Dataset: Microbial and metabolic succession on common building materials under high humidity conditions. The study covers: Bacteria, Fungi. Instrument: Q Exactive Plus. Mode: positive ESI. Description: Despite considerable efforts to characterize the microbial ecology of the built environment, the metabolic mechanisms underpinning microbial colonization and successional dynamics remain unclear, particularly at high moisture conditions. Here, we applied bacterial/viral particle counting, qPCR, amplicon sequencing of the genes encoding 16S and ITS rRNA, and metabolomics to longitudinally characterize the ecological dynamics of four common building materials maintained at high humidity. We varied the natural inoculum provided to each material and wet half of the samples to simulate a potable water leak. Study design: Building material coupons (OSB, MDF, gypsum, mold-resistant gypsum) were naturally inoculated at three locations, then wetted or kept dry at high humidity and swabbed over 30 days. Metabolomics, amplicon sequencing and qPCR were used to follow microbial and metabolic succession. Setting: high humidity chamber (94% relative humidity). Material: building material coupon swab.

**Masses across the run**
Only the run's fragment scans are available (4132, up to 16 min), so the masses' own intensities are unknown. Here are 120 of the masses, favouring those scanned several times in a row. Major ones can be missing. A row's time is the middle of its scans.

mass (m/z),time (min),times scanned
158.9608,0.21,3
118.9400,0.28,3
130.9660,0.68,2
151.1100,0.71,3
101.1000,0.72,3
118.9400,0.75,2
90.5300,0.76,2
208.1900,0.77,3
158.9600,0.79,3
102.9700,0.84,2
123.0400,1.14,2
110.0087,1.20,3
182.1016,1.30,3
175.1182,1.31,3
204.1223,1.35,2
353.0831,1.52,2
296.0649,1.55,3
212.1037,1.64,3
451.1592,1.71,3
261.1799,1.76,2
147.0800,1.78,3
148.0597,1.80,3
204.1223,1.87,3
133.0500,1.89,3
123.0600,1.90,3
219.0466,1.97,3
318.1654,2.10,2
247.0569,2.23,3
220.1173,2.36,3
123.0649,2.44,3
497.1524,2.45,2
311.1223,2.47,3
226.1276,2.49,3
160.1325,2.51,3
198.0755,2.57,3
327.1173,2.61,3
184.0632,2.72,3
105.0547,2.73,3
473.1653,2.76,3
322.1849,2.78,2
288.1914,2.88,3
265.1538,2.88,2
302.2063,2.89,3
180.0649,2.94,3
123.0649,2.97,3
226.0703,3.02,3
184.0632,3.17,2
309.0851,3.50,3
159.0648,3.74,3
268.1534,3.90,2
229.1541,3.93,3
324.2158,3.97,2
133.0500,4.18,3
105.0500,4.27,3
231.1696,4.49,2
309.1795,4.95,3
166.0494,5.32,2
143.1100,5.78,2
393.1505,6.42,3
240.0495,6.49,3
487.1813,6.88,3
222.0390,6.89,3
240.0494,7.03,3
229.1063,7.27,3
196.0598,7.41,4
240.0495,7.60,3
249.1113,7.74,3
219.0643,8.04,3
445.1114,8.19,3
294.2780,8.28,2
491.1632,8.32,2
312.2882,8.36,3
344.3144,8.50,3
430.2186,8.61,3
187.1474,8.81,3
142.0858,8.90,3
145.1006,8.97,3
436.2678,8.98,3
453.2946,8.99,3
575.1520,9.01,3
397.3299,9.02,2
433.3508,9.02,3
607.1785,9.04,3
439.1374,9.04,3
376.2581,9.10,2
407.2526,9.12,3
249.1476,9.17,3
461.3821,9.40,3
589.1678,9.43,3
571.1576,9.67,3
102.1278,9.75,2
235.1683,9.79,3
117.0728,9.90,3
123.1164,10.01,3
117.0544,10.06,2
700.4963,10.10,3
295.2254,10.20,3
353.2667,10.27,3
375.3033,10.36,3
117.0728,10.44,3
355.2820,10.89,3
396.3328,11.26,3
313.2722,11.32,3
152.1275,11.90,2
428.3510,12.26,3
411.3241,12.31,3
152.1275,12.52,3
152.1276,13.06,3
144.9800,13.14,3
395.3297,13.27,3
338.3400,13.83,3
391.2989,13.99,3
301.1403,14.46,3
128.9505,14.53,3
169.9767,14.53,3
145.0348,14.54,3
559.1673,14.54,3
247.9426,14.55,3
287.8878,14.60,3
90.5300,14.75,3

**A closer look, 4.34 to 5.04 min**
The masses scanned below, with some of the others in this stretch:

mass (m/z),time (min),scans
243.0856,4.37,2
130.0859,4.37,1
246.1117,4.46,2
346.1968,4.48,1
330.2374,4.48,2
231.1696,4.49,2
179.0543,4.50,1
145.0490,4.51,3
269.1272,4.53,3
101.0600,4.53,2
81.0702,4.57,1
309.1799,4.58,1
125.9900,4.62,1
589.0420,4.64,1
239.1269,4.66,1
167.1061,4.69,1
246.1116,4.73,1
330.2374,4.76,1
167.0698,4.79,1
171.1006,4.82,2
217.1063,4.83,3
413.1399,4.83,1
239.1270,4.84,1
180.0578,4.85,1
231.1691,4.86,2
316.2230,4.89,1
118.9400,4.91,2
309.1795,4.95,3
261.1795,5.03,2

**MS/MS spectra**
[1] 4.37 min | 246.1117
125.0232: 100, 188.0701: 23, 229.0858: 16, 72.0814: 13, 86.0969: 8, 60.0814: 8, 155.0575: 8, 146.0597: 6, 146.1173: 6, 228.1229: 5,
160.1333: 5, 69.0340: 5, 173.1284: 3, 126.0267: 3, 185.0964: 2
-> Composition C14H16NO3+; not identified further.

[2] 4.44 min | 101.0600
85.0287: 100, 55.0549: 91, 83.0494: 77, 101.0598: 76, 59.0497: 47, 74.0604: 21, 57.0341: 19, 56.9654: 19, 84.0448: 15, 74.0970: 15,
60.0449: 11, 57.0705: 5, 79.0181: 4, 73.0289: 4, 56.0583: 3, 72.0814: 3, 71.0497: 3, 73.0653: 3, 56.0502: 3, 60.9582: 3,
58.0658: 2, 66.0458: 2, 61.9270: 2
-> Ion C5H9O2+, likely [M+H]+ of C5H8O2; structure open.
Chance of each structure for C5H8O2 [M+H]+: Acetylacetone, CC(=O)CC(C)=O: 0.35; 4-Oxopentanal, CC(=O)CCC=O: 0.10; Glutaraldehyde, O=CCCCC=O: 0.09; other: 0.46

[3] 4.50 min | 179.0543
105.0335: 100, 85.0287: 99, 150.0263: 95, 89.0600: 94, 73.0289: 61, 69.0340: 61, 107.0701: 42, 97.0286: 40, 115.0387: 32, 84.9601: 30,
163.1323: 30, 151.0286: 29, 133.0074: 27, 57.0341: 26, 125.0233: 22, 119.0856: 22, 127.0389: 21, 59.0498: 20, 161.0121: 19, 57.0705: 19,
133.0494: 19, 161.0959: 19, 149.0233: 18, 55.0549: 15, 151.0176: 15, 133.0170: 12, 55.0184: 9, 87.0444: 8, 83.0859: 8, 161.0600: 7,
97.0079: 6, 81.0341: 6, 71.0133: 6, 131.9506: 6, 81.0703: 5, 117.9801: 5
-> Precursor loses CH2O2 to 133.0494, 3 H2O to 125.0233, CH2O2 + H2O to 115.0387. Ion C6H11O6+, likely [M+H]+ of C6H10O6; structure open.
Chance of each structure for C6H10O6 [M+H]+: Glucono-1,5-lactone, O=C1OC(CO)C(O)C(O)C1O: 0.21; 2,6-dioxabicyclo[3.2.1]octane-3,4,7,8-tetrol, OC1OC2C(O)OC(C1O)C2O: 0.19; 2,3,3a,5,6,6a-hexahydrofuro[3,2-b]furan-2,3,5,6-tetrol, OC1OC2C(O)C(O)OC2C1O: 0.08; other: 0.52

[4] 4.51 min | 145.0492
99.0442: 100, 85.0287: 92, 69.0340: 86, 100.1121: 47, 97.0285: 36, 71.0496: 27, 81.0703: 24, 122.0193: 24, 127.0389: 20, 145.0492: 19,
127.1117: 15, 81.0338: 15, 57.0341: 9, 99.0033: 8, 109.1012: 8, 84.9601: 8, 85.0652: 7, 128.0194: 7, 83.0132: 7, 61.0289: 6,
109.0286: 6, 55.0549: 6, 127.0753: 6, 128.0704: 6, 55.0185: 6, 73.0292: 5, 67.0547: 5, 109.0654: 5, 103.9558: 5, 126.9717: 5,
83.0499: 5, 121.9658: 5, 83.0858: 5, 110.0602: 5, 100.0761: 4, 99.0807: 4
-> Fragment formulas: 99.0442 C5H7O2+, 85.0287 C4H5O2+, 69.0340 C4H5O+. Composition C6H9O4+; not identified further.

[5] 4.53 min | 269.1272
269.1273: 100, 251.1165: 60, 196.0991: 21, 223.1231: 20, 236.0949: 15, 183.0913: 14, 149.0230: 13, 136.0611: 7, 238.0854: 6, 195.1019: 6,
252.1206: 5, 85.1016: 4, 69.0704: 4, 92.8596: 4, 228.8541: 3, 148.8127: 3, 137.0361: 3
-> Assigned ions: 251.1165 C16H15N2O+, 238.0854 C15H12NO2+, 223.1231 C15H15N2+, 183.0913 C12H11N2+. Ion C16H17N2O2+, likely [M+H]+ of C16H16N2O2; structure open.
Chance of each structure for C16H16N2O2 [M+H]+: Rugulovasine B, CNC1Cc2c[nH]c3cccc(c23)C12C=C(C)C(=O)O2: 0.14; CC1=CC2(O)c3cccc4[nH]cc(c34)CC2N(C)C1=O: 0.14; CN1CC(C(=O)O)=CC2c3cccc4[nH]cc(c34)CC21: 0.03; other: 0.69

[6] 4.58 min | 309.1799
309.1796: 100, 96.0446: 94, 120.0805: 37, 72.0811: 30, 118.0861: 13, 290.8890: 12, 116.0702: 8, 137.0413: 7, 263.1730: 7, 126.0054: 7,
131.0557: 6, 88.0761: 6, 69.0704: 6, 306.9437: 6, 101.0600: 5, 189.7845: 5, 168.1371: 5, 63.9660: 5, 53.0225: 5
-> Tentative composition C16H25N2O4+.

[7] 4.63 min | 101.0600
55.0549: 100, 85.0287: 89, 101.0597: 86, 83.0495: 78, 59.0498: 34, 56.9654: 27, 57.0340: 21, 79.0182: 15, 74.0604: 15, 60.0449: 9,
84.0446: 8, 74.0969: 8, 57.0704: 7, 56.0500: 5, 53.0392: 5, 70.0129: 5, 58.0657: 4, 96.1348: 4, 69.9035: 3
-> Assigned ions: 85.0287 C4H5O2+, 83.0495 C5H7O+, 55.0549 C4H7+. Ion C5H9O2+, likely [M+H]+ of C5H8O2; structure open.
Chance of each structure for C5H8O2 [M+H]+: Acetylacetone, CC(=O)CC(C)=O: 0.35; 4-Oxopentanal, CC(=O)CCC=O: 0.10; Glutaraldehyde, O=CCCCC=O: 0.09; other: 0.46

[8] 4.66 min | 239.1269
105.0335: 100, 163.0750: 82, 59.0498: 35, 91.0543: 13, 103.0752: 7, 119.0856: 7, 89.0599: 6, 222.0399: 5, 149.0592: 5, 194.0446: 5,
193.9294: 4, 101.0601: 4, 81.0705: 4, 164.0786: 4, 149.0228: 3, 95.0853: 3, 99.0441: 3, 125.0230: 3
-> Ion C13H19O4+, likely [M+H]+ of C13H18O4; structure open.
Chance of each structure for C13H18O4 [M+H]+: 2-[2-(2-methoxyethoxy)ethoxy]-1-phenylethanone, COCCOCCOCC(=O)c1ccccc1: 0.14; 1-(2-hydroxypropoxy)propan-2-yl benzoate, CC(O)COCC(C)OC(=O)c1ccccc1: 0.09; other: 0.77

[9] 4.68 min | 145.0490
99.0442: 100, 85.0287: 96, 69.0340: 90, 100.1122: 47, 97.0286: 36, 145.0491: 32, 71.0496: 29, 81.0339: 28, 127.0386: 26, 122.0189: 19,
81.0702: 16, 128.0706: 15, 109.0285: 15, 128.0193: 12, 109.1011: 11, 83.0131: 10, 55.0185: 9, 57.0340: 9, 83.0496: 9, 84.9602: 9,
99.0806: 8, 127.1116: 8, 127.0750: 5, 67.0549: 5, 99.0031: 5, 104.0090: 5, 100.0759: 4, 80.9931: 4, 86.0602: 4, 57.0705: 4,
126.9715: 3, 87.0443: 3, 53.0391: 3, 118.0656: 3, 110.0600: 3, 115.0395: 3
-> Composition C6H9O4+; not identified further.

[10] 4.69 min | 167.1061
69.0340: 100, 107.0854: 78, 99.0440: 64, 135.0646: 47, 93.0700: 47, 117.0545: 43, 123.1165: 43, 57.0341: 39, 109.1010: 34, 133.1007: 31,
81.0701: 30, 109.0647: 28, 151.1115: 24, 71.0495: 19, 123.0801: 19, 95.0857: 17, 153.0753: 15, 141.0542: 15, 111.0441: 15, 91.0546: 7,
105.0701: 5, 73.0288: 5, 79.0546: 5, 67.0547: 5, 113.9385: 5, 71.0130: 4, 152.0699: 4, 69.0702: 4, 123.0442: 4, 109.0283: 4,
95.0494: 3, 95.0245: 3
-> Assigned product ions: 107.0854 C8H11+, 99.0440 C5H7O2+, 93.0700 C7H9+, 69.0340 C4H5O+. Composition C10H15O2+; not identified further.

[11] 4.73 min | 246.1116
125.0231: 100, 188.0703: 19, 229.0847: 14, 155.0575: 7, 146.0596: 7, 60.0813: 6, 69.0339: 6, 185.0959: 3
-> Composition C14H16NO3+; not identified further. Class: Kavalactones.

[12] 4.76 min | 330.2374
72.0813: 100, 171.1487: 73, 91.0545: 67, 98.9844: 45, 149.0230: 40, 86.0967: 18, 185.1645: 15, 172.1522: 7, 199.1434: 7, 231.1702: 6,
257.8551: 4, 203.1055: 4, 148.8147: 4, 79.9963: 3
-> Assigned ions: 185.1645 C10H21N2O+, 171.1487 C9H19N2O+, 149.0230 C8H5O3+, 91.0545 C7H7+, 86.0967 C5H12N+, 72.0813 C4H10N+. Ion C16H32N3O4+, likely [M+H]+ of C16H31N3O4; structure open.

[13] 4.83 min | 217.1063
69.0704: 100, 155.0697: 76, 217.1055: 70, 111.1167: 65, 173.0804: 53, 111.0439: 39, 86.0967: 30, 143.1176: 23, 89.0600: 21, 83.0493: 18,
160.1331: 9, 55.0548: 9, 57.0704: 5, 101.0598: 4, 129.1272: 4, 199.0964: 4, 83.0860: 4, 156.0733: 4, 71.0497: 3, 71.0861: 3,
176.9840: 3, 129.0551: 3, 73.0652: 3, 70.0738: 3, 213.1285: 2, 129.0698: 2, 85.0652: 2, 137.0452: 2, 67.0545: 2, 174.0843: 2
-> Formula C10H16O5 ([M+H]+), rings plus double bonds: 3. No structure assigned.

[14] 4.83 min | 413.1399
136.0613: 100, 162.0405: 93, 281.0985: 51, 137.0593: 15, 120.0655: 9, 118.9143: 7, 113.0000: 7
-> Precursor loses C5H8O4 to 281.0985. Likely N6-Threonylcarbamoyladenosine, CC(O)C(NC(=O)Nc1ncnc2c1ncn2C1OC(CO)C(O)C1O)C(=O)O (C15H20N6O8, [M+H]+).
Chance of each structure for C15H20N6O8 [M+H]+: N6-Threonylcarbamoyladenosine, CC(O)C(NC(=O)Nc1ncnc2c1ncn2C1OC(CO)C(O)C1O)C(=O)O: 0.76; other: 0.24

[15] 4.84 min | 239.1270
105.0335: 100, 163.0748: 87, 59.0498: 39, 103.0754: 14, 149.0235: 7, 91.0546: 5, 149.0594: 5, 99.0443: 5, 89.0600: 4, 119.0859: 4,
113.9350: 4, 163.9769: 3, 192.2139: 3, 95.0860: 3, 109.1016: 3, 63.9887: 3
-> Ion C13H19O4+, likely [M+H]+ of C13H18O4; structure open.
Chance of each structure for C13H18O4 [M+H]+: 2-[2-(2-methoxyethoxy)ethoxy]-1-phenylethanone, COCCOCCOCC(=O)c1ccccc1: 0.14; 1-(2-hydroxypropoxy)propan-2-yl benzoate, CC(O)COCC(C)OC(=O)c1ccccc1: 0.09; other: 0.77

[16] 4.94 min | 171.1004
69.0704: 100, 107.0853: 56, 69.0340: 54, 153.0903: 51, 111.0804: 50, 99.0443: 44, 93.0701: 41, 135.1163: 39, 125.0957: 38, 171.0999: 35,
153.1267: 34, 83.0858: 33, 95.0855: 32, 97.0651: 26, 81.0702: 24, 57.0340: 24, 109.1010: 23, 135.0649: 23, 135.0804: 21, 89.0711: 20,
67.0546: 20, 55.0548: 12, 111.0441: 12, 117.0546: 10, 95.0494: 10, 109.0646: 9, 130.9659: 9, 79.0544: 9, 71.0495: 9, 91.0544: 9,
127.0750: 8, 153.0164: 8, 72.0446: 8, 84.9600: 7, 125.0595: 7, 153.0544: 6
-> Ion C9H15O3+, likely [M+H]+ of C9H14O3; structure open.
Chance of each structure for C9H14O3 [M+H]+: 4-hydroxybut-2-enyl 2-methylbut-2-enoate, CC=C(C)C(=O)OCC=CCO: 0.18; [(Z)-hex-2-enyl] 2-oxopropanoate, CCCC=CCOC(=O)C(C)=O: 0.04; other: 0.78

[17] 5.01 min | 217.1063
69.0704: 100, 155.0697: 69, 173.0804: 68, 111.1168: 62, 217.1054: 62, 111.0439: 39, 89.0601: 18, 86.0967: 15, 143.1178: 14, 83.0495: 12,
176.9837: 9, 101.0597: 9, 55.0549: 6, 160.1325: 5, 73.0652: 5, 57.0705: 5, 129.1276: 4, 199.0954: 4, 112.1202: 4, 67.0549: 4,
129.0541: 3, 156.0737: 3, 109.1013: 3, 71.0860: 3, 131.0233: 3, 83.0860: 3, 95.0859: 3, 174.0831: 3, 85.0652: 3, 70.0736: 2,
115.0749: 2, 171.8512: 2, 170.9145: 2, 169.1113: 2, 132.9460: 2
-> Ion C10H17O5+; neutral C10H16O5, RDBE 3; structure open.

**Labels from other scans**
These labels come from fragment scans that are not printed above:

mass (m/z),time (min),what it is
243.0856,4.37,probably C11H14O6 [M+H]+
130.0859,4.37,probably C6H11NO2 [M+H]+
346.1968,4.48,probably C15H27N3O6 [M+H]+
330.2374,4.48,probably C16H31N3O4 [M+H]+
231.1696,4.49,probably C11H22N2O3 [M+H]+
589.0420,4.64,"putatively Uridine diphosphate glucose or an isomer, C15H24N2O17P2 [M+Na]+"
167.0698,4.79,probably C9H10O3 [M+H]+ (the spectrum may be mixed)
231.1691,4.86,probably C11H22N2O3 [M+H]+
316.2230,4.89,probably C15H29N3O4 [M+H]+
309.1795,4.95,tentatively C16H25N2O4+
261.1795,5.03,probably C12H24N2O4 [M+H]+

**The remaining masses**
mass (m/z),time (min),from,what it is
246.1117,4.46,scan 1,C14H16NO3+
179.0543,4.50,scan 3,probably C6H10O6 [M+H]+
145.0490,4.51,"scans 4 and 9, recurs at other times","C6H9O4+ (perhaps background, or a peak's tail)"
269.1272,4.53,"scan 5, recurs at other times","probably C16H16N2O2 [M+H]+ (perhaps background, or a peak's tail)"
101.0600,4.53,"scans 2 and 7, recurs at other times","probably C5H8O2 [M+H]+ (perhaps background, or a peak's tail)"
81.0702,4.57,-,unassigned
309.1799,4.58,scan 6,tentatively C16H25N2O4+
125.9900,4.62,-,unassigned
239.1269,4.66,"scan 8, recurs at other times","probably C13H18O4 [M+H]+ (perhaps background, or a peak's tail)"
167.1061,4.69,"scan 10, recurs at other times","C10H15O2+ (perhaps background, or a peak's tail)"
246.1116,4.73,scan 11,C14H16NO3+
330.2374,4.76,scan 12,probably C16H31N3O4 [M+H]+
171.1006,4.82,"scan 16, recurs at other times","probably C9H14O3 [M+H]+ (perhaps background, or a peak's tail)"
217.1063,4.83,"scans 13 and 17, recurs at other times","probably C10H16O5 [M+H]+ (perhaps background, or a peak's tail)"
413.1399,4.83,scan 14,"likely N6-Threonylcarbamoyladenosine, C15H20N6O8 [M+H]+"
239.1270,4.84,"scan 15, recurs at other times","probably C13H18O4 [M+H]+ (perhaps background, or a peak's tail)"
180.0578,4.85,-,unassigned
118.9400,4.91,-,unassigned